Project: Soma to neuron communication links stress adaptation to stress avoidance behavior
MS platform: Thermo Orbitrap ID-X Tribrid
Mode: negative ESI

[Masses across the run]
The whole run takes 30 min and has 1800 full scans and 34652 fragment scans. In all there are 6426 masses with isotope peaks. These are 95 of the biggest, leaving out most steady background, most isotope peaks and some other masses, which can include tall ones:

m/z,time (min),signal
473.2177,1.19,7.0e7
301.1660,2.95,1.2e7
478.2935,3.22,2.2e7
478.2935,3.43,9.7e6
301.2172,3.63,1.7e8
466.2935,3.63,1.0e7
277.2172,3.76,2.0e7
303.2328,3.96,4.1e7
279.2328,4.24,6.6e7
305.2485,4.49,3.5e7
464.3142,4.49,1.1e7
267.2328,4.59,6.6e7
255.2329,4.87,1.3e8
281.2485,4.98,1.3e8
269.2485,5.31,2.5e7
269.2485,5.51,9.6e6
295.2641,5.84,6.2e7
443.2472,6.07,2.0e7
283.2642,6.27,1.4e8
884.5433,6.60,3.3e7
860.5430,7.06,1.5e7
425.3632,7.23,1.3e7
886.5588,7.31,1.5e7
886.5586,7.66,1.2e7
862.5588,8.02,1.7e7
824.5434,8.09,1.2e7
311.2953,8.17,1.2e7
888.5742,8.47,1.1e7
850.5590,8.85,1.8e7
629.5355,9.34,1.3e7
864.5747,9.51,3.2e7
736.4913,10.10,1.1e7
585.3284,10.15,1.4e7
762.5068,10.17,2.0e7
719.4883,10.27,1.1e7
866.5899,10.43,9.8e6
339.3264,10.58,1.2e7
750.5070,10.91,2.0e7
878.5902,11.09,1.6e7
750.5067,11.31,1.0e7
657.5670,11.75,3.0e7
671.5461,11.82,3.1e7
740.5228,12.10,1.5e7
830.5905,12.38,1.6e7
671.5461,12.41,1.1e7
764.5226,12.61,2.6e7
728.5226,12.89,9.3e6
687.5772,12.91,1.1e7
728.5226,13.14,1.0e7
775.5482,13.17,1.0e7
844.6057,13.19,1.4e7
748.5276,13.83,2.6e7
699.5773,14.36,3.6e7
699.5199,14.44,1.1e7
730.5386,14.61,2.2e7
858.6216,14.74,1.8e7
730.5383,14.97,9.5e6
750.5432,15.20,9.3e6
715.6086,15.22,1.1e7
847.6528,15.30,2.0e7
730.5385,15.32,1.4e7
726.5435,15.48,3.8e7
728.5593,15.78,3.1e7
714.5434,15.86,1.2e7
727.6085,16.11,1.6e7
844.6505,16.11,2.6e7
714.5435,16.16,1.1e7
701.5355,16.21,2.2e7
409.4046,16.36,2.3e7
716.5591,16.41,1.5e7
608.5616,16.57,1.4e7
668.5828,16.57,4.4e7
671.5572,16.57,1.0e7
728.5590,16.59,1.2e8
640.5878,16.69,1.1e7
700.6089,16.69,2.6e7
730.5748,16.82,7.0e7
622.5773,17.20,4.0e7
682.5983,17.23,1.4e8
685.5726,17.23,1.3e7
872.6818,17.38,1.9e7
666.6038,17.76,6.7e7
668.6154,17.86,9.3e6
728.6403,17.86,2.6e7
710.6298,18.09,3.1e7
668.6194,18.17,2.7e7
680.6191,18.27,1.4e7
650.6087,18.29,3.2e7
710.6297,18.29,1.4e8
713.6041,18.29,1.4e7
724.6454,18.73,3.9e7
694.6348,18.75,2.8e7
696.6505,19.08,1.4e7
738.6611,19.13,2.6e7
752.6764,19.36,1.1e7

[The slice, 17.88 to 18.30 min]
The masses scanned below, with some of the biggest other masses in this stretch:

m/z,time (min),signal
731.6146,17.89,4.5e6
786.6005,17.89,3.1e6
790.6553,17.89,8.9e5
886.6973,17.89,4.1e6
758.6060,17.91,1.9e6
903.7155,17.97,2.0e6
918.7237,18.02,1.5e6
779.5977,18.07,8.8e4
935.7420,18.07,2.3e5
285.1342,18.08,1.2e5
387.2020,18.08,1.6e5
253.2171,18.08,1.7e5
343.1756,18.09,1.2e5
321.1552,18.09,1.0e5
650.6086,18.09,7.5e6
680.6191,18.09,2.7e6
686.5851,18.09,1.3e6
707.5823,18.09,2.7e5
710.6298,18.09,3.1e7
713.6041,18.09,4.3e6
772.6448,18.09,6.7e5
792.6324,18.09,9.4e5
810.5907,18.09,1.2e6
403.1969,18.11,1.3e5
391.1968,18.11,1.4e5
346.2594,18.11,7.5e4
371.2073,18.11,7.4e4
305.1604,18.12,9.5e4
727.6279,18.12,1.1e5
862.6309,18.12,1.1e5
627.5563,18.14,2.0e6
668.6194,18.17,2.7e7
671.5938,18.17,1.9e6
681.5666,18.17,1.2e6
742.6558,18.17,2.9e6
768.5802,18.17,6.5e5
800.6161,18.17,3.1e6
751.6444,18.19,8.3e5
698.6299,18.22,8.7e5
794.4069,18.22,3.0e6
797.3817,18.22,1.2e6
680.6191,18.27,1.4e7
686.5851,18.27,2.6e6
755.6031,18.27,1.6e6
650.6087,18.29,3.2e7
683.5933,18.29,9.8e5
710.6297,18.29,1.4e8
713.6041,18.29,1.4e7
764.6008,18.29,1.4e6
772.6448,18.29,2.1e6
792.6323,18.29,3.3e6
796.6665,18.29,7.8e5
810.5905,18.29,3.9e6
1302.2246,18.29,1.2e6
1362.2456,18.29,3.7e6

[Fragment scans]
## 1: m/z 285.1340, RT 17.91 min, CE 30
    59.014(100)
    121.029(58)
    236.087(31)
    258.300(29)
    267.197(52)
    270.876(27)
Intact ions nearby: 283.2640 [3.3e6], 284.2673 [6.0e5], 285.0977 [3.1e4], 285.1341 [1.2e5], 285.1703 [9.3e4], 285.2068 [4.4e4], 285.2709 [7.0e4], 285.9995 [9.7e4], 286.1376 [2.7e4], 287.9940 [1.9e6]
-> Best ion formula, uncertain: C14H21O6-. A better scan would help confirm this. Confidence 0.86. The spectrum may be mixed.
Annotated peaks: 59.014 C2H3O2-; 121.029 C7H5O2-

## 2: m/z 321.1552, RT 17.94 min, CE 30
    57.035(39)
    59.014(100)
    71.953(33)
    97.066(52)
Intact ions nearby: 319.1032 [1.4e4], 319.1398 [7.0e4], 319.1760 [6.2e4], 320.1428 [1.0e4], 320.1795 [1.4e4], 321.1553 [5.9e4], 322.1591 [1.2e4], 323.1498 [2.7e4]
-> Ion formula C14H25O8-; adduct and structure open. Confidence 0.96.
Annotated peaks: 57.035 C3H5O-; 59.014 C2H3O2-; 97.066 C6H9O-

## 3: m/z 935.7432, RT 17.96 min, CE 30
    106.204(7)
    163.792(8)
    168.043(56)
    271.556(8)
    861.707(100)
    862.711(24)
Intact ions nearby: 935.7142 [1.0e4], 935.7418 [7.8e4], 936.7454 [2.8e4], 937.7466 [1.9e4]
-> Best ion formula, uncertain: C51H104N2O10P-. Confidence 0.71.
Annotated peaks: 168.043 C4H11NO4P-; 861.707 C48H98N2O8P- loss of C3H6O2

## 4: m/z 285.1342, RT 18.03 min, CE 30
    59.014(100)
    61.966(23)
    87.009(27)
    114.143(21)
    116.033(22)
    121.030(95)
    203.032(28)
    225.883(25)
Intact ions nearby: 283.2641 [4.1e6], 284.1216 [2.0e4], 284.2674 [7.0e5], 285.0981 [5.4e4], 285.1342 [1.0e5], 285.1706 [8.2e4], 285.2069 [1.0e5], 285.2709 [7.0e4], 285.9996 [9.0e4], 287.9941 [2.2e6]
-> Ion formula C14H21O6-; adduct and structure open. A better scan would help confirm this. Confidence 0.97. The spectrum may be mixed.
Annotated peaks: 59.014 C2H3O2-; 87.009 C3H3O3-; 121.030 C7H5O2-

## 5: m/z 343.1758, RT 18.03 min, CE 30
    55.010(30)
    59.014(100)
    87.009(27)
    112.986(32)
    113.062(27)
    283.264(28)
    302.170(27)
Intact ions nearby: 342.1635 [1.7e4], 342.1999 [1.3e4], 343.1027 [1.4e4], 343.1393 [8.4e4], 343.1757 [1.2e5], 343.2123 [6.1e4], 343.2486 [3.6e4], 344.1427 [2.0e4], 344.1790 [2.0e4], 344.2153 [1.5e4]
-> Best ion formula, uncertain: C17H27O7-. The spectrum may be mixed.

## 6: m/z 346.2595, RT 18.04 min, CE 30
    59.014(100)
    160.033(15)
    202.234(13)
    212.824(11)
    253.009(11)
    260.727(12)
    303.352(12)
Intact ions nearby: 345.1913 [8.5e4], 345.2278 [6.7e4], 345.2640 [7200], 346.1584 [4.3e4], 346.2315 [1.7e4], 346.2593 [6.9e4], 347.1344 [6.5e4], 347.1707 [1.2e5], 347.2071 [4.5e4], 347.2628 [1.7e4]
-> Best ion formula, uncertain: C18H36NO5-. Confidence 0.64. The spectrum may be mixed.
Annotated peaks: 59.014 C2H3O2-

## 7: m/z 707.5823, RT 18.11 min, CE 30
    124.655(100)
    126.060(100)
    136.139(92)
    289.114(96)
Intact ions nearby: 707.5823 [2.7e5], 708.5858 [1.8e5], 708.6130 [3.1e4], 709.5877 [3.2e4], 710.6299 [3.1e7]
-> Best ion formula, uncertain: C43H79O7-. A better scan would help confirm this. Some main peaks are unassigned, so the spectrum may be mixed.

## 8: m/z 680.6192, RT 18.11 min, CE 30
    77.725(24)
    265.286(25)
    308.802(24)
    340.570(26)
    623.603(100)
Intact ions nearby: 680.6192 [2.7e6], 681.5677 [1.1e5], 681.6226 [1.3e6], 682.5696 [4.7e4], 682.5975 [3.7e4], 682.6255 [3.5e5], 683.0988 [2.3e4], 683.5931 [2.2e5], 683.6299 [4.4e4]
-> Ion formula C42H82NO5-; adduct and structure open. A better scan would help confirm this.

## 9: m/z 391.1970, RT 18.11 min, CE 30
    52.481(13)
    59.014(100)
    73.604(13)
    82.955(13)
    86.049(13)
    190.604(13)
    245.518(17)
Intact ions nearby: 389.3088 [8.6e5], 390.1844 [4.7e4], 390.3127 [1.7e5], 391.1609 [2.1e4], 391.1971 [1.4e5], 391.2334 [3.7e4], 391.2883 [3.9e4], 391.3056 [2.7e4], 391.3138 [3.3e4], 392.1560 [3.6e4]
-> Ion formula C18H31O9-; adduct and structure open. A better scan would help confirm this. Confidence 0.94. The spectrum may be mixed.
Annotated peaks: 59.014 C2H3O2-

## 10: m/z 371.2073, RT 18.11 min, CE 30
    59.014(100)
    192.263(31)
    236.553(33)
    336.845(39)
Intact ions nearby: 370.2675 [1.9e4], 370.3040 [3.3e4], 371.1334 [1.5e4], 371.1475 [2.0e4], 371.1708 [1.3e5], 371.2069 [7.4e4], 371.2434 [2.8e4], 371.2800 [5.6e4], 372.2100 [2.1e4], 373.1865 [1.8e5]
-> Best ion formula, uncertain: C19H31O7-. A better scan would help confirm this. Some main peaks are unassigned, so the spectrum may be mixed. The spectrum may be mixed.

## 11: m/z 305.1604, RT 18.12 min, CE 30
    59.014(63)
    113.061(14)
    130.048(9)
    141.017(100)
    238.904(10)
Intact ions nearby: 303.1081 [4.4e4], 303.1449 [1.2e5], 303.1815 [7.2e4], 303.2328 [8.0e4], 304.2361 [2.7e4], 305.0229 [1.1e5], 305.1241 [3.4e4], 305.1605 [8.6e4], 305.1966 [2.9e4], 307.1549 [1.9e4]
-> Best ion formula, uncertain: C14H25O7-. A better scan would help confirm this. Some main peaks are unassigned, so the spectrum may be mixed. The spectrum may be mixed.

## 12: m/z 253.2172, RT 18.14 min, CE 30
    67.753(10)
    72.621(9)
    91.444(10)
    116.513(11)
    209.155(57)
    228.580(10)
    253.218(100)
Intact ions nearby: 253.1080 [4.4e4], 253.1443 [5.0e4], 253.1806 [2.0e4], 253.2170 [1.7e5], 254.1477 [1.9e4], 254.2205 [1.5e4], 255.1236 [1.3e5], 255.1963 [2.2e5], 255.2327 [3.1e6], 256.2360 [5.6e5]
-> Ion formula C16H29O2-; adduct and structure open. A better scan would help confirm this. Confidence 0.97.
Annotated peaks: 209.155 C13H21O2- loss of C3H8; 253.218 C16H29O2- (precursor)

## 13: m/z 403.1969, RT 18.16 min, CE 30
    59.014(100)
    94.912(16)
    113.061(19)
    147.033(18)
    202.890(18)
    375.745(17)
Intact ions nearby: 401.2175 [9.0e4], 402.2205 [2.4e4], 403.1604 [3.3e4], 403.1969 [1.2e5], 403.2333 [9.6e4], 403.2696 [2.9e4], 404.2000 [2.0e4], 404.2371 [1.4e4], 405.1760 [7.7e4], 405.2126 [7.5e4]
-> Best ion formula, uncertain: C19H31O9-. A better scan would help confirm this. Confidence 0.83. The spectrum may be mixed.
Annotated peaks: 59.014 C2H3O2-; 113.061 C6H9O2-

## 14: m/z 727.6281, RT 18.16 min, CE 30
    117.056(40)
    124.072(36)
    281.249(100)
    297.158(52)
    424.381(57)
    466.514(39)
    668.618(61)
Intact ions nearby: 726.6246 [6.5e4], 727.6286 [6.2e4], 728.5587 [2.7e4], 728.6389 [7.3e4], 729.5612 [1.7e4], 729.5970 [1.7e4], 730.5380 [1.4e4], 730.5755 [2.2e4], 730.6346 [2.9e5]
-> Best ion formula, uncertain: C43H84NO7-. The selected precursor is its M+1 isotope peak. Confidence 0.65.

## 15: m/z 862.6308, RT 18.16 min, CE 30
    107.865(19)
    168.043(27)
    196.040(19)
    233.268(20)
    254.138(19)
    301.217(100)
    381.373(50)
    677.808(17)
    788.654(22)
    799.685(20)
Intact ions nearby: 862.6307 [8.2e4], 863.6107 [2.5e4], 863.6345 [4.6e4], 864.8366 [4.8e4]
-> Best ion formula, uncertain: C50H89NO8P-.
Annotated peaks: 168.043 C4H11NO4P-; 301.217 C20H29O2-; 381.373 C25H49O2-

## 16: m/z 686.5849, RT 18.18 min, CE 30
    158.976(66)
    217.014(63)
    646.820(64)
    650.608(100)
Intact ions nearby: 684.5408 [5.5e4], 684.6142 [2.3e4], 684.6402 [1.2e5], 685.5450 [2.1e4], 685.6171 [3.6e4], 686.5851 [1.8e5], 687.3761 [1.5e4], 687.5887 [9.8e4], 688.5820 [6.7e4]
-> Reads as inorganic or metal-containing ion. Confidence 0.65.

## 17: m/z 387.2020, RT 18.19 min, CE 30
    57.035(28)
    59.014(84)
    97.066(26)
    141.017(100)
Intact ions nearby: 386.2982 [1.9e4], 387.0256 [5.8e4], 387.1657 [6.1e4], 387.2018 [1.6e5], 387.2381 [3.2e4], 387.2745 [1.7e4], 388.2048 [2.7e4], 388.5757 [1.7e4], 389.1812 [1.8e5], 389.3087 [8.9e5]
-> Best ion formula, uncertain: C19H31O8-. A better scan would help confirm this. Confidence 0.83. The spectrum may be mixed.
Annotated peaks: 57.035 C3H5O-; 59.014 C2H3O2-; 97.066 C6H9O-

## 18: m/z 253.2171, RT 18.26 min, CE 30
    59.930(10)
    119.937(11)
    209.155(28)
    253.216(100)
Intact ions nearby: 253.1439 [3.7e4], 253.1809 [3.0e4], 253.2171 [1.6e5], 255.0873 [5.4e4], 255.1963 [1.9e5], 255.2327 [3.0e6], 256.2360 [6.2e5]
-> Ion formula C16H29O2-; adduct and structure open. Possibly formed in the source. Confidence 0.90.
Annotated peaks: 209.155 C13H21O2- loss of C3H8; 253.216 C16H29O2- (precursor)

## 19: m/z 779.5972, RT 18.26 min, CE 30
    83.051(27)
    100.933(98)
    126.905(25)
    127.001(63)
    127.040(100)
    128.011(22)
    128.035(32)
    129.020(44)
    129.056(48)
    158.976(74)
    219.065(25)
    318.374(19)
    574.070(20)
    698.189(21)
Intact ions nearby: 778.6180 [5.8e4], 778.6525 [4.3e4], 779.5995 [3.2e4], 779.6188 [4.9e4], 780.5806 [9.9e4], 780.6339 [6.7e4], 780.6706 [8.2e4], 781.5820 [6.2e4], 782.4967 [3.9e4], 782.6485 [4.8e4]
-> No confident match or formula. The spectrum may be mixed.

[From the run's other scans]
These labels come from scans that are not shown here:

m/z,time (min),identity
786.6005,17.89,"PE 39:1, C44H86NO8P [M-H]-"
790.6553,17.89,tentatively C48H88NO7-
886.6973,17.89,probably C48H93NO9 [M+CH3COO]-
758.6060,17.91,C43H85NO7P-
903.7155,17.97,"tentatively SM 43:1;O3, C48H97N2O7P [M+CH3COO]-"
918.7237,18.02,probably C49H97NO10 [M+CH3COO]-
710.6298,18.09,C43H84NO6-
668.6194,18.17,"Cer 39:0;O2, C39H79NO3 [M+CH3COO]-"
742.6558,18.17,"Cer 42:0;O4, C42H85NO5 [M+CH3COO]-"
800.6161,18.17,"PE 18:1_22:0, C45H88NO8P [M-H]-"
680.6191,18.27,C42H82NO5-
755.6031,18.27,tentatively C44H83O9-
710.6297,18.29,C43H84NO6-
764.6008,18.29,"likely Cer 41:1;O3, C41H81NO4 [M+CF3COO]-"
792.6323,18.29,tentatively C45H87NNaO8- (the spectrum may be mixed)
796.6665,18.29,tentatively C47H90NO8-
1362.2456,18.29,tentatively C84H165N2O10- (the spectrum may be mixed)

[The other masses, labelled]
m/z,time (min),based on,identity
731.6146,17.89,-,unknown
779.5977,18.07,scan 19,unknown
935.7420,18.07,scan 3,tentatively C51H104N2O10P-
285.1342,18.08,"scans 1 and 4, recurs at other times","tentatively C14H21O6- (the spectrum may be mixed) (perhaps background, or a peak's tail)"
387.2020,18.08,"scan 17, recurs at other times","tentatively C19H31O8- (the spectrum may be mixed) (perhaps background, or a peak's tail)"
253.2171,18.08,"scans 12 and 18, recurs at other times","probably C16H29O2- (perhaps background, or a peak's tail)"
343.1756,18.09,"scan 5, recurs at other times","tentatively C17H27O7- (the spectrum may be mixed) (perhaps background, or a peak's tail)"
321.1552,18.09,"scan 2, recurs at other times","C14H25O8- (perhaps background, or a peak's tail)"
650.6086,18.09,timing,probably [M-H]- of the molecule that gives 710.6298 (C41H81NO4)
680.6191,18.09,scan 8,probably C42H82NO5-
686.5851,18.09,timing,probably [M+Cl]- of the molecule that gives 710.6298 (C41H81NO4)
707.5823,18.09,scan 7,tentatively C43H79O7- (the spectrum may be mixed)
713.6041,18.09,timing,probably [M+NO3]- of the molecule that gives 710.6298 (C41H81NO4)
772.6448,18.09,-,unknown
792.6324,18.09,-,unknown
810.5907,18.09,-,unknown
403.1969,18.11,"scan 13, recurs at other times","tentatively C19H31O9- (the spectrum may be mixed) (perhaps background, or a peak's tail)"
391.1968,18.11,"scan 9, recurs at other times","probably C18H31O9- (the spectrum may be mixed) (perhaps background, or a peak's tail)"
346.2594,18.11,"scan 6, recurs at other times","tentatively C18H36NO5- (the spectrum may be mixed) (perhaps background, or a peak's tail)"
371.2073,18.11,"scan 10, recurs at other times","tentatively C19H31O7- (the spectrum may be mixed) (perhaps background, or a peak's tail)"
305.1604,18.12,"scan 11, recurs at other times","tentatively C14H25O7- (the spectrum may be mixed) (perhaps background, or a peak's tail)"
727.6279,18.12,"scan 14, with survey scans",probably an isotope peak of 726.6242
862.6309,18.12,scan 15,tentatively C50H89NO8P-
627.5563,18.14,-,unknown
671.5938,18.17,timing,probably [M+NO3]- of the molecule that gives 668.6194 (Cer 39:0;O2)
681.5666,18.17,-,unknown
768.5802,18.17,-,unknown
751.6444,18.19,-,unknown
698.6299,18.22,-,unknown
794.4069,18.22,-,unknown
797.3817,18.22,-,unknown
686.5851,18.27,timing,probably [M+Cl]- of the molecule that gives 764.6008 (likely Cer 41:1;O3)
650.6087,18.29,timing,probably [M-H]- of the molecule that gives 764.6008 (likely Cer 41:1;O3)
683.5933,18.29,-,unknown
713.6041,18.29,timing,probably [M+NO3]- of the molecule that gives 764.6008 (likely Cer 41:1;O3)
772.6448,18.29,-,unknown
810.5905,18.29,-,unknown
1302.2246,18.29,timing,probably [2M-H]- of the molecule that gives 764.6008 (likely Cer 41:1;O3)

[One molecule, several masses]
- At 18.09 min, 4 masses probably come from one molecule, C41H81NO4: 710.6298 [M+CH3COO]-, 650.6086 [M-H]-, 686.5851 [M+Cl]- and 713.6041 [M+NO3]-.
- At 18.17 min, 2 masses probably come from one molecule, Cer 39:0;O2 (C39H79NO3): 668.6194 [M+CH3COO]- and 671.5938 [M+NO3]-.
- At 18.29 min, 5 masses probably come from one molecule, likely Cer 41:1;O3 (C41H81NO4): 764.6008 [M+CF3COO]-, 650.6087 [M-H]-, 686.5851 [M+Cl]-, 713.6041 [M+NO3]- and 1302.2246 [2M-H]-.